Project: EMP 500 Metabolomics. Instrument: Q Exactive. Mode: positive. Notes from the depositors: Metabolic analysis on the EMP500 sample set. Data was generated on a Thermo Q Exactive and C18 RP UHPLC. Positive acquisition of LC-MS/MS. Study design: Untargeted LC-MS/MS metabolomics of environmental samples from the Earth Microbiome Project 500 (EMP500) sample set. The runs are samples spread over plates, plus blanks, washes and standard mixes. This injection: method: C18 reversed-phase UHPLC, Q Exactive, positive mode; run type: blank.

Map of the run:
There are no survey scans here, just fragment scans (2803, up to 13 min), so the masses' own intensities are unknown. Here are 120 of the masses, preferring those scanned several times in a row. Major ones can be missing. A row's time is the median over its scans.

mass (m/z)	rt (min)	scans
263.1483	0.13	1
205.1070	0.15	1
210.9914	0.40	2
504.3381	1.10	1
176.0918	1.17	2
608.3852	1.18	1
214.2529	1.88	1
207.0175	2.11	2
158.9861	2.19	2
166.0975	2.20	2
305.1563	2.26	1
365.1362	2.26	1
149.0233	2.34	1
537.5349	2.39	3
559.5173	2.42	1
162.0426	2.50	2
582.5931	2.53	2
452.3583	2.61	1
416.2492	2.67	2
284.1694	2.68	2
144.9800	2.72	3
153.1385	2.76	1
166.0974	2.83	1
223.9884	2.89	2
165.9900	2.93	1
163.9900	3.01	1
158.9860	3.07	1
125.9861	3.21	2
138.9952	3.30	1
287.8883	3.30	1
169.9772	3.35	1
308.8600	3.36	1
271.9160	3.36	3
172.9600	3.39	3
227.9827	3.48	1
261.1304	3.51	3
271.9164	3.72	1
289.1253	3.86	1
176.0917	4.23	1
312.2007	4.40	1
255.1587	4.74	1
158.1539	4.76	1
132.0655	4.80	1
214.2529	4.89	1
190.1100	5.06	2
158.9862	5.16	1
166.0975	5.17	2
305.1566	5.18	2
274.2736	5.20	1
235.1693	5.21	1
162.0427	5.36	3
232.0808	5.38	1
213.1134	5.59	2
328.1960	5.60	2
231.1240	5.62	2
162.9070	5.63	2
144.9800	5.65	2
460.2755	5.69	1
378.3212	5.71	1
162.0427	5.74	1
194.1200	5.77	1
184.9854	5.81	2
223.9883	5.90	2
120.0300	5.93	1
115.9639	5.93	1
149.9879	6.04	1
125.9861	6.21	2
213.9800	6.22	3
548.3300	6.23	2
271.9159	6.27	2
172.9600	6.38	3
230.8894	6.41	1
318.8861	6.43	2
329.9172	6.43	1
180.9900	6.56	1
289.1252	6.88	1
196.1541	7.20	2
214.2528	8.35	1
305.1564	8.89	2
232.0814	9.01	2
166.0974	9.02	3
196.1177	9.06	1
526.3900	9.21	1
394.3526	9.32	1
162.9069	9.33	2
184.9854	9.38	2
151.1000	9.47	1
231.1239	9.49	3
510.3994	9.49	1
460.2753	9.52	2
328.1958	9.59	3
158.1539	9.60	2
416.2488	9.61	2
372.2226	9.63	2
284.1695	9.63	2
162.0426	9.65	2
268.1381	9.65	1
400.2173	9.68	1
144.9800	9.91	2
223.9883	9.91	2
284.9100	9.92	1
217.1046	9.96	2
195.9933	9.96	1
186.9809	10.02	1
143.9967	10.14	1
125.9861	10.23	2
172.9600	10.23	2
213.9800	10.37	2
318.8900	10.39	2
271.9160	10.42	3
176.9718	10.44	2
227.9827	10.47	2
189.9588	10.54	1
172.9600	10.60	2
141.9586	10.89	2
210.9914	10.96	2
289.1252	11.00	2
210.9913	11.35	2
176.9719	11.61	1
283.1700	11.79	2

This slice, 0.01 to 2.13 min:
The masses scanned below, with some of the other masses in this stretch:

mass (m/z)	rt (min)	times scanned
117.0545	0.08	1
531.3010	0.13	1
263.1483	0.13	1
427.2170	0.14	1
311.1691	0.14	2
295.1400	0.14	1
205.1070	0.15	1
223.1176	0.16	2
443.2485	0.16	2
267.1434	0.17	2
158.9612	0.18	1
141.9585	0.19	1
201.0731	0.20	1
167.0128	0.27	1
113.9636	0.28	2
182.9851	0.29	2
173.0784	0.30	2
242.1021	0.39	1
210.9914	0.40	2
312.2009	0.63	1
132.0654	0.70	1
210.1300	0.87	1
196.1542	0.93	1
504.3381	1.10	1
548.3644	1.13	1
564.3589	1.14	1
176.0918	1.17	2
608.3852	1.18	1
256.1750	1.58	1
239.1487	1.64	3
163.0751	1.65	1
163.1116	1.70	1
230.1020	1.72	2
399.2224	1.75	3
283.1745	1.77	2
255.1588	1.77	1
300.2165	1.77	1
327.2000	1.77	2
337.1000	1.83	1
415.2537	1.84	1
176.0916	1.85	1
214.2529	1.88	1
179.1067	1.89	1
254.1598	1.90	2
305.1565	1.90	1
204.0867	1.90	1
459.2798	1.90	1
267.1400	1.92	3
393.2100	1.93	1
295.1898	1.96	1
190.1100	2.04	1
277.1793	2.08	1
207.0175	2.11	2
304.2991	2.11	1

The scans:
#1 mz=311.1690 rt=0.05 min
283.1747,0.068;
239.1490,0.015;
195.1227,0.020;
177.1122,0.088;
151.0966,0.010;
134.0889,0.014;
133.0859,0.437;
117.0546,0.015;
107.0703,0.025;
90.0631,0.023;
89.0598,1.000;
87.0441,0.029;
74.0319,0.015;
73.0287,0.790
Likely O=COCCOCCOCCOCCOCCOCCO (C13H26O8, [M+H]+). Likely class: Carboxylic acids and derivatives.
Peaks:
m/z 73.0287 C3H5O2+
m/z 89.0598 C4H9O2+ (*CCOCCO)
m/z 177.1122 C8H17O4+ (*CCOCCOCCOCCO)
m/z 283.1747 C12H27O7+
Possible structures for C13H26O8 [M+H]+ (probability):
O=COCCOCCOCCOCCOCCOCCO (71%)
O=C(O)CCOCCOCCOCCOCCOCCO (3%)
something else (26%)

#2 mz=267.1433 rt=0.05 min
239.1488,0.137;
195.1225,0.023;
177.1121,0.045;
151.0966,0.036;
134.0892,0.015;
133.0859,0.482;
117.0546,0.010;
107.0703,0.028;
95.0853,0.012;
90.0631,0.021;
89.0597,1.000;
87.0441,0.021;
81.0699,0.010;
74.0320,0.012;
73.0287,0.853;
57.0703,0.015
Likely formula C11H22O7 ([M+H]+, ion C11H23O7+). This scan alone may not settle the call.
Peaks:
m/z 73.0287 C3H5O2+
m/z 89.0597 C4H9O2+
m/z 177.1121 C8H17O4+
m/z 239.1488 C10H23O6+
Possible structures for C11H22O7 [M+H]+ (probability):
O=COCCOCCOCCOCCOCCO (in silico) (18%)
something else (82%)

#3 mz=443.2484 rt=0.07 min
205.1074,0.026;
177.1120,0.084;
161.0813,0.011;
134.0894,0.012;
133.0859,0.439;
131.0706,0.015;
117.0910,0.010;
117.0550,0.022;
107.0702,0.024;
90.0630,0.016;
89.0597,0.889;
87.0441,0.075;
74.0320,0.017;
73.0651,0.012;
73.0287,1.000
Likely formula C19H38O11 ([M+H]+, ion C19H39O11+).
Peaks:
m/z 73.0287 C3H5O2+
m/z 87.0441 C4H7O2+
m/z 89.0597 C4H9O2+
m/z 177.1120 C8H17O4+
Possible structures for C19H38O11 [M+H]+ (probability):
O=COCCOCCOCCOCCOCCOCCOCCOCCOCCO (in silico) (17%)
O=C(O)CCOCCOCCOCCOCCOCCOCCOCCOCCO (5%)
something else (78%)

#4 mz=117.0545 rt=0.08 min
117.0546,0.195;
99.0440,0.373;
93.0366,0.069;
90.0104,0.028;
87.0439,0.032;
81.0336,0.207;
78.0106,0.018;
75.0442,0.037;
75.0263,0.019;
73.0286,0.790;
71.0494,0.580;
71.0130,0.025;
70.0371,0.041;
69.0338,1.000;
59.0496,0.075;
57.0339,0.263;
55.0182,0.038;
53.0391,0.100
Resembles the [M+H-H2O]+ spectrum of Monomethyl glutaric acid (COC(=O)CCCC(=O)O, m/z 129.0546); the precursor differs by -C. Ion formula C5H9O3+. The scaffold is a hypothesis.
Peaks:
m/z 53.0391 C4H5+
m/z 55.0182 C3H3O+
m/z 57.0339 C3H5O+
m/z 59.0496 C3H7O+
m/z 69.0338 C4H5O+
m/z 71.0494 C4H7O+
m/z 73.0286 C3H5O2+
m/z 81.0336 C5H5O+
m/z 87.0439 C4H7O2+
m/z 99.0440 C5H7O2+
m/z 117.0546 C5H9O3+ precursor

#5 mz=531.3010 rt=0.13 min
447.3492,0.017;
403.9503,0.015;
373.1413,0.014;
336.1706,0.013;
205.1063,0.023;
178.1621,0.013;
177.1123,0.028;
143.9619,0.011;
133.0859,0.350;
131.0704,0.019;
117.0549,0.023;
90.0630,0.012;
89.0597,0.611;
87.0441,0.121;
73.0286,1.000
Best ion formula, uncertain: C23H47O13+.
Peaks:
m/z 73.0286 C3H5O2+
m/z 87.0441 C4H7O2+
m/z 89.0597 C4H9O2+
Possible structures for C23H46O13 [M+H]+ (probability):
O=C(O)CCOCCOCCOCCOCCOCCOCCOCCOCCOCCOCCO (11%)
O=COCCOCCOCCOCCOCCOCCOCCOCCOCCOCCOCCO (in silico) (7%)
COC(=O)COCCOCCOCCOCCOCCOCCOCCOCCOCCOCCO (6%)
something else (76%)

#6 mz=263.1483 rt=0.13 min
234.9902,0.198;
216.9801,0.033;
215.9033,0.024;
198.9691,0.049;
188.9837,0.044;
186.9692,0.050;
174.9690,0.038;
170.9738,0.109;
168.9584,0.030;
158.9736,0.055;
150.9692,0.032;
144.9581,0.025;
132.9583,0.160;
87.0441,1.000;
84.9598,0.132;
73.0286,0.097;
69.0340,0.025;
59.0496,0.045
Best ion formula, uncertain: C12H23O6+.
Peaks:
m/z 59.0496 C3H7O+
m/z 73.0286 C3H5O2+
m/z 87.0441 C4H7O2+

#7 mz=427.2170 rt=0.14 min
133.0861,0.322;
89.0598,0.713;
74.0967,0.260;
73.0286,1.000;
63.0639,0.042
By mass alone: 89.0598 C4H9O2+, 74.0967 C4H12N+, 73.0286 C3H5O2+. Commonly read as 89.0598 (polyethylene glycol unit), though other structures fit. No formula scored well. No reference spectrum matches.

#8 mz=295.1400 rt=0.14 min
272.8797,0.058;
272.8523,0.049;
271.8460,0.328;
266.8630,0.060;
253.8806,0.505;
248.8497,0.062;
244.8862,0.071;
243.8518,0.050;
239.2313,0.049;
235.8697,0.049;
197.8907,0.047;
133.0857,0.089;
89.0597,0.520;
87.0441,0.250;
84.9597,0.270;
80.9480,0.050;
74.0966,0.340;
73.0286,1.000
By mass alone: 89.0597 C4H9O2+, 87.0441 C4H7O2+, 74.0966 C4H12N+, 73.0286 C3H5O2+. Commonly read as 89.0597 (polyethylene glycol unit), though other structures fit. No formula scored well. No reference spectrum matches.

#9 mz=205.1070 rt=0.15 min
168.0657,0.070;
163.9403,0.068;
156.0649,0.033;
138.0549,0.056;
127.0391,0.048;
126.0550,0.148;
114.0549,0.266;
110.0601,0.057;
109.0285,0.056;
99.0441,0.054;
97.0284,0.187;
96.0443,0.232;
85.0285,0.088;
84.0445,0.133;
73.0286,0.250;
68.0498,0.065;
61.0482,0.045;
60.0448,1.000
Ion formula C9H17O5+; adduct and structure open. Another ion of the same compound would help confirm this. Some main peaks are unassigned, so the spectrum may be mixed.

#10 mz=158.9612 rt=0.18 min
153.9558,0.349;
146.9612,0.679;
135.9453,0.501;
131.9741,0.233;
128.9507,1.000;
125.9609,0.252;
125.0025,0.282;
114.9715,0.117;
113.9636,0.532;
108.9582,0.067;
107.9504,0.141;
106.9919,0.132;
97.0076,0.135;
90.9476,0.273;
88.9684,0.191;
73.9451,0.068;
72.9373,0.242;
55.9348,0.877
Likely inorganic or metal-containing ion.

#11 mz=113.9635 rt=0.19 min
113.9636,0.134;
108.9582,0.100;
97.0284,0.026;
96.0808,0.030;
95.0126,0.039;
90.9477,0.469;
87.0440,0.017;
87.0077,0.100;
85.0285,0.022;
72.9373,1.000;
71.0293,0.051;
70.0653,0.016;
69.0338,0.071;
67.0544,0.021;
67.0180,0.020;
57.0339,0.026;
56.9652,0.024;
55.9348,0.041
Probably not a sample metabolite as such: iron adduct ion, FeC2H4NO+.

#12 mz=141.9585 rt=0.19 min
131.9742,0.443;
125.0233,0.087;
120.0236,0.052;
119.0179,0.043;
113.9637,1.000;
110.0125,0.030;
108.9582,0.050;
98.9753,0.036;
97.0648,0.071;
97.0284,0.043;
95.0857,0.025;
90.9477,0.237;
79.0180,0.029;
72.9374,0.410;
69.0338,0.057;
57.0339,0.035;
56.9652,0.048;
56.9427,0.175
Likely inorganic or metal-containing ion.

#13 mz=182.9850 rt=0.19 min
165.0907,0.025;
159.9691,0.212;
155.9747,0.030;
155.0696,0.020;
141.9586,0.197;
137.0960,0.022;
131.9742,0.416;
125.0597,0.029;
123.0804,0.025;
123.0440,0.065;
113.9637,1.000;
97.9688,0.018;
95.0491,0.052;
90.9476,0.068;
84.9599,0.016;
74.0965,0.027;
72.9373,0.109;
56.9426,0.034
Likely inorganic or metal-containing ion.

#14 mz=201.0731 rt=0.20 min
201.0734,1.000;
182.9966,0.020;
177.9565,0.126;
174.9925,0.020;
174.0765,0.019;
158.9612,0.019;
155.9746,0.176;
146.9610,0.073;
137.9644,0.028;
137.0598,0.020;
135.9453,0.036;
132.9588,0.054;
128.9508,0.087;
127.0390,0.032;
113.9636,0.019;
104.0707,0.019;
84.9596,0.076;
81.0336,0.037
Likely inorganic or metal-containing ion. This scan alone may not settle the call.

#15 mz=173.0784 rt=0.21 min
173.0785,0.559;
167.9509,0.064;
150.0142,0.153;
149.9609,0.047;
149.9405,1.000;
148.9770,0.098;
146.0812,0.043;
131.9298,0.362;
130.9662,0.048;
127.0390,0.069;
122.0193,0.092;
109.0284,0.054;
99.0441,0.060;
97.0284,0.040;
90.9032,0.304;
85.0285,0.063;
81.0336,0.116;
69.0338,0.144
Best ion formula, uncertain: C6H14NaO4+. Some main peaks are unassigned, so the spectrum may be mixed.

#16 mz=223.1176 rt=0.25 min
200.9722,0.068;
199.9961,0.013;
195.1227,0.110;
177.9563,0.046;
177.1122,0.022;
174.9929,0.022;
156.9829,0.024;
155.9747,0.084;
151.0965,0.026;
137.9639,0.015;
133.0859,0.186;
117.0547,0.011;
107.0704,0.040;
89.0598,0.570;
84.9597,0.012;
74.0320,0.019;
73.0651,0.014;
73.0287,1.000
[M+H]+ of C9H18O6; a weak lead is 2-[2-[2-(2-hydroxyethoxy)ethoxy]ethoxy]ethyl formate, O=COCCOCCOCCOCCO or something close to it. Likely class: Carboxylic acids and derivatives.
Peaks:
m/z 73.0287 C3H5O2+
m/z 89.0598 C4H9O2+
m/z 195.1227 C8H19O5+
Possible structures for C9H18O6 [M+H]+ (probability):
2-[2-[2-(2-hydroxyethoxy)ethoxy]ethoxy]ethyl formate, O=COCCOCCOCCOCCO (44%)
something else (56%)

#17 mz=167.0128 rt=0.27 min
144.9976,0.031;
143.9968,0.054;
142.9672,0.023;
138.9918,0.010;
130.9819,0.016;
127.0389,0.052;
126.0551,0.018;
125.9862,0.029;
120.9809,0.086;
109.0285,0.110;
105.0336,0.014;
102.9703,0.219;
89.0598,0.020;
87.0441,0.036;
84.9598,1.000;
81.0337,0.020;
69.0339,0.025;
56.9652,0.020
Probably not a sample metabolite as such: calcium adduct ion, CaC5H7N2O2+.

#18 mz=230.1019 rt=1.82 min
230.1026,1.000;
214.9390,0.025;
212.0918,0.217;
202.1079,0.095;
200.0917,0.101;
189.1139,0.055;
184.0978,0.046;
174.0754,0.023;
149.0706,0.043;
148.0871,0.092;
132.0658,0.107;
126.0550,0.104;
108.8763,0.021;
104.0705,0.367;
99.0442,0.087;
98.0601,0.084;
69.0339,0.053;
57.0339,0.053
Ion formula C10H16NO5+; adduct and structure open.
Peaks:
m/z 57.0339 C3H5O+
m/z 69.0339 C4H5O+
m/z 98.0601 C5H8NO+
m/z 99.0442 C5H7O2+
m/z 104.0705 C4H10NO2+
m/z 126.0550 C6H8NO2+
m/z 132.0658 C5H10NO3+
m/z 174.0754 C7H12NO4+
m/z 184.0978 C9H14NO3+
m/z 200.0917 C9H14NO4+
m/z 202.1079 C9H16NO4+
m/z 212.0918 C10H14NO4+
m/z 230.1026 C10H16NO5+ precursor

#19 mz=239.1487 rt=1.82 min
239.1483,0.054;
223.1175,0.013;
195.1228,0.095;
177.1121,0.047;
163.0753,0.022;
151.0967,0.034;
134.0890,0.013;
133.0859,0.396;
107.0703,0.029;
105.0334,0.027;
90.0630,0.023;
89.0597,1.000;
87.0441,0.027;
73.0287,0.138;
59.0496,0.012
Ion formula C10H23O6+; adduct and structure open. Likely class: Organooxygen compounds. May be an in-source fragment.
Peaks:
m/z 73.0287 C3H5O2+
m/z 89.0597 C4H9O2+
m/z 177.1121 C8H17O4+
m/z 195.1228 C8H19O5+
m/z 239.1483 C10H23O6+ precursor

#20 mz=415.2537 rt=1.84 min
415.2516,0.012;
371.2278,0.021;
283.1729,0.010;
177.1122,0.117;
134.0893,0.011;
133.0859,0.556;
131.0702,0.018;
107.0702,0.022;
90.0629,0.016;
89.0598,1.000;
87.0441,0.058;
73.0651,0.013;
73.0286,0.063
[M+H]+ of C18H38O10. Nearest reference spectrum Nonaethylene glycol, C(COCCOCCOCCOCCOCCOCCO)OCCOCCO; the fit is partial, so an isomer is as likely. (Organooxygen compounds).
Peaks:
m/z 87.0441 C4H7O2+
m/z 89.0598 C4H9O2+
m/z 107.0702 C4H11O3+
m/z 131.0702 C6H11O3+
m/z 177.1122 C8H17O4+
m/z 283.1729 C12H27O7+
m/z 371.2278 C16H35O9+
m/z 415.2516 C18H39O10+ precursor

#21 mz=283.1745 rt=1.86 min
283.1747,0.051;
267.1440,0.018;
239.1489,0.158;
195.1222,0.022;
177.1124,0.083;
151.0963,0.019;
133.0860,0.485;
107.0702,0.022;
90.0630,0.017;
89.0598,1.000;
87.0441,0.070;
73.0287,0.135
[M+H]+, C12H26O7, C(CO)OCCOCCOCCOCCOCCO, Hexaethylene glycol [level 2] A positional isomer or stereoisomer could give the same spectrum. (Organic oxygen compounds > Organooxygen compounds).
Peaks:
m/z 87.0441 C4H7O2+
m/z 89.0598 C4H9O2+ (*CCOCCO)
m/z 151.0963 C6H15O4+ (*OCCOCCOCCO)
m/z 177.1124 C8H17O4+ (*CCOCCOCCOCCO)
m/z 195.1222 C8H19O5+ (*OCCOCCOCCOCCO)
m/z 239.1489 C10H23O6+
m/z 283.1747 C12H27O7+ precursor

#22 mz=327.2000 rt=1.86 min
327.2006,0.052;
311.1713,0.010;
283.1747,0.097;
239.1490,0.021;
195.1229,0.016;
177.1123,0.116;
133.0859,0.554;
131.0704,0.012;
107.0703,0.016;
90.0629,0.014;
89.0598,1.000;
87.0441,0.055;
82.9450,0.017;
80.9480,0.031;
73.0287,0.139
[M+H]+ of C14H30O8: heptaethylene glycol, OCCOCCOCCOCCOCCOCCOCCO. Likely class: Organooxygen compounds.
Peaks:
m/z 73.0287 C3H5O2+
m/z 87.0441 C4H7O2+
m/z 89.0598 C4H9O2+ (*CCOCCO)
m/z 177.1123 C8H17O4+ (*CCOCCOCCOCCO)
m/z 283.1747 C12H27O7+
m/z 327.2006 C14H31O8+ precursor
Possible structures for C14H30O8 [M+H]+ (probability):
heptaethylene glycol, OCCOCCOCCOCCOCCOCCOCCO (99%)
something else (1%)

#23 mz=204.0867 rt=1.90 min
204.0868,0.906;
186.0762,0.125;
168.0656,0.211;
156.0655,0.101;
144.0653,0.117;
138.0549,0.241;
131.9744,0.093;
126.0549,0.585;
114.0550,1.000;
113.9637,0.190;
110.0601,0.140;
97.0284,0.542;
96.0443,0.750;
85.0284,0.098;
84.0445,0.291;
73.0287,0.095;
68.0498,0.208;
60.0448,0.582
Ion formula C8H14NO5+; adduct and structure open. Likely class: Organooxygen compounds.
Peaks:
m/z 60.0448 C2H6NO+
m/z 68.0498 C4H6N+
m/z 73.0287 C3H5O2+
m/z 84.0445 C4H6NO+
m/z 85.0284 C4H5O2+
m/z 96.0443 C5H6NO+
m/z 97.0284 C5H5O2+
m/z 110.0601 C6H8NO+
m/z 114.0550 C5H8NO2+
m/z 126.0549 C6H8NO2+
m/z 138.0549 C7H8NO2+
m/z 144.0653 C6H10NO3+
m/z 156.0655 C7H10NO3+
m/z 168.0656 C8H10NO3+
m/z 186.0762 C8H12NO4+
m/z 204.0868 C8H14NO5+ precursor

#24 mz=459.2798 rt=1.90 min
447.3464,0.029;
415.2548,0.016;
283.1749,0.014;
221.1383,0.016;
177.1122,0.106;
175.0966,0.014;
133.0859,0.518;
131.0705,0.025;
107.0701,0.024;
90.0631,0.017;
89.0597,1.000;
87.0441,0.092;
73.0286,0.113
[M+H]+ of C20H42O11: decaethylene glycol, OCCOCCOCCOCCOCCOCCOCCOCCOCCOCCO. Likely class: Organooxygen compounds.
Peaks:
m/z 73.0286 C3H5O2+
m/z 87.0441 C4H7O2+
m/z 89.0597 C4H9O2+ (*CCOCCO)
m/z 177.1122 C8H17O4+ (*CCOCCOCCOCCO)
Possible structures for C20H42O11 [M+H]+ (probability):
decaethylene glycol, OCCOCCOCCOCCOCCOCCOCCOCCOCCOCCO (92%)
something else (8%)

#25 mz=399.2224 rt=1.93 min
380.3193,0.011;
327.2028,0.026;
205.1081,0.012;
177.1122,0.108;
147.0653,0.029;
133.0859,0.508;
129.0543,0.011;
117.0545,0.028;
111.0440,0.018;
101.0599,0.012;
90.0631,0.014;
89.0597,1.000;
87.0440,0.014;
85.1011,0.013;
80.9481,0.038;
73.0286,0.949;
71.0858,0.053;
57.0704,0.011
Likely formula C17H34O10 ([M+H]+, ion C17H35O10+).
Peaks:
m/z 71.0858 C5H11+
m/z 73.0286 C3H5O2+
m/z 89.0597 C4H9O2+
m/z 177.1122 C8H17O4+
Possible structures for C17H34O10 [M+H]+ (probability):
O=COCCOCCOCCOCCOCCOCCOCCOCCO (in silico) (17%)
O=C(O)CCOCCOCCOCCOCCOCCOCCOCCO (15%)
something else (68%)

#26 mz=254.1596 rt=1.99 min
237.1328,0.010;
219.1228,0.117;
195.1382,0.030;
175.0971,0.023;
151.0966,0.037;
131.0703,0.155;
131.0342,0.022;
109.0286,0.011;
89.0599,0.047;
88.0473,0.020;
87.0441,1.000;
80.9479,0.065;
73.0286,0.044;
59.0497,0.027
Likely formula C10H20O6 ([M+NH4]+, ion C10H24NO6+).
Peaks:
m/z 73.0286 C3H5O2+
m/z 87.0441 C4H7O2+
m/z 89.0599 C4H9O2+
m/z 131.0703 C6H11O3+
m/z 219.1228 C10H19O5+

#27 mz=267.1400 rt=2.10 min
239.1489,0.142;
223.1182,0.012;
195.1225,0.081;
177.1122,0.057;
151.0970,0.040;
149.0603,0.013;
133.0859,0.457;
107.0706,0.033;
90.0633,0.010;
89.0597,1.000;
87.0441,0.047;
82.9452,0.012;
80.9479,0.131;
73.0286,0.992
By mass alone: 89.0597 C4H9O2+, 73.0286 C3H5O2+. Commonly read as 89.0597 (polyethylene glycol unit), though other structures fit. No formula scored well. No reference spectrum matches.

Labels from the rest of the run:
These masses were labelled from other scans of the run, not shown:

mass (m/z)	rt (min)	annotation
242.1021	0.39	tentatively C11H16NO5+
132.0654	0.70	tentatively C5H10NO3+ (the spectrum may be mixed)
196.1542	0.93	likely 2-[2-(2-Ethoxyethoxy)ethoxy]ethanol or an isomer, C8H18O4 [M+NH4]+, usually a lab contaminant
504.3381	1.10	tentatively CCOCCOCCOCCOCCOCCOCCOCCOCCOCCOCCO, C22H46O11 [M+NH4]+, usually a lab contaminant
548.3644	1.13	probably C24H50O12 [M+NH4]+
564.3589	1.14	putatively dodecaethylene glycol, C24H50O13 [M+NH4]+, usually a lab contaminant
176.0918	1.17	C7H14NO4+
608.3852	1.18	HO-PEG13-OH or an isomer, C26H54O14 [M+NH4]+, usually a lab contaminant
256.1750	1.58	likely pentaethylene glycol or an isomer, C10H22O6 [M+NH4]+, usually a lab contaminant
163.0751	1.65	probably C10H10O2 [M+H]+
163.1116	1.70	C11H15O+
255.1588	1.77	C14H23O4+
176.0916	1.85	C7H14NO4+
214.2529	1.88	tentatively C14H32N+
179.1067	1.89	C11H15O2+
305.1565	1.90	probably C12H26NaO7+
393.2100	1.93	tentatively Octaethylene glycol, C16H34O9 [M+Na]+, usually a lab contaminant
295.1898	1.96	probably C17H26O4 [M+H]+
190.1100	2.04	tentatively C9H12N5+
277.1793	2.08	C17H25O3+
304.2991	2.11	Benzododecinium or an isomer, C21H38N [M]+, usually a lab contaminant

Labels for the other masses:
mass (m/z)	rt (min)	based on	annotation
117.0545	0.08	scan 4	C5H9O3+
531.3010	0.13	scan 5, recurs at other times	tentatively C23H47O13+ (perhaps background, or a peak's tail)
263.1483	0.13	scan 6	tentatively C12H23O6+
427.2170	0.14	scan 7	no label
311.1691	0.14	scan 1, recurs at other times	likely O=COCCOCCOCCOCCOCCOCCO, C13H26O8 [M+H]+, usually a lab contaminant (perhaps background, or a peak's tail)
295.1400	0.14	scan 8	no label
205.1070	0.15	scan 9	probably C9H17O5+ (the spectrum may be mixed)
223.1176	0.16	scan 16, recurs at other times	tentatively 2-[2-[2-(2-hydroxyethoxy)ethoxy]ethoxy]ethyl formate or an isomer, C9H18O6 [M+H]+, usually a lab contaminant (perhaps background, or a peak's tail)
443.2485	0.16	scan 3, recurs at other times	probably C19H38O11 [M+H]+ (perhaps background, or a peak's tail)
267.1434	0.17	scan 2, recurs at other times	probably C11H22O7 [M+H]+ (perhaps background, or a peak's tail)
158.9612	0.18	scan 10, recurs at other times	probably an inorganic or metal-containing ion (perhaps background, or a peak's tail)
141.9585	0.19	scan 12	probably an inorganic or metal-containing ion
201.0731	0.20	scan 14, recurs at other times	probably an inorganic or metal-containing ion (perhaps background, or a peak's tail)
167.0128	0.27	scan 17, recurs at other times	probably a calcium adduct ion (perhaps background, or a peak's tail)
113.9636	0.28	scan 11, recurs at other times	probably an iron adduct ion (perhaps background, or a peak's tail)
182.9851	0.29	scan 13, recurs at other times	probably an inorganic or metal-containing ion (perhaps background, or a peak's tail)
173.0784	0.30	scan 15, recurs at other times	tentatively C6H14NaO4+ (the spectrum may be mixed) (perhaps background, or a peak's tail)
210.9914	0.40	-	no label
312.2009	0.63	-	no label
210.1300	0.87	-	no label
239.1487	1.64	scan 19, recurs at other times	C10H23O6+ (perhaps background, or a peak's tail)
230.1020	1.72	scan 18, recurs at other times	C10H16NO5+ (perhaps background, or a peak's tail)
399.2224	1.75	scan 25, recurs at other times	probably C17H34O10 [M+H]+ (perhaps background, or a peak's tail)
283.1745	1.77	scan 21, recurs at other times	putatively Hexaethylene glycol, C12H26O7 [M+H]+, usually a lab contaminant (perhaps background, or a peak's tail)
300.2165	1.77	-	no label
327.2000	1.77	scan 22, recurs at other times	heptaethylene glycol, C14H30O8 [M+H]+, usually a lab contaminant (perhaps background, or a peak's tail)
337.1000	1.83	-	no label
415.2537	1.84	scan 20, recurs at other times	tentatively Nonaethylene glycol or an isomer, C18H38O10 [M+H]+, usually a lab contaminant (perhaps background, or a peak's tail)
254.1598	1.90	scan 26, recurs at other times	probably C10H20O6 [M+NH4]+ (perhaps background, or a peak's tail)
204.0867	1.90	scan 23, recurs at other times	C8H14NO5+ (perhaps background, or a peak's tail)
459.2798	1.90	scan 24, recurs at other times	decaethylene glycol, C20H42O11 [M+H]+, usually a lab contaminant (perhaps background, or a peak's tail)
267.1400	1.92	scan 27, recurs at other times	no label (perhaps background, or a peak's tail)
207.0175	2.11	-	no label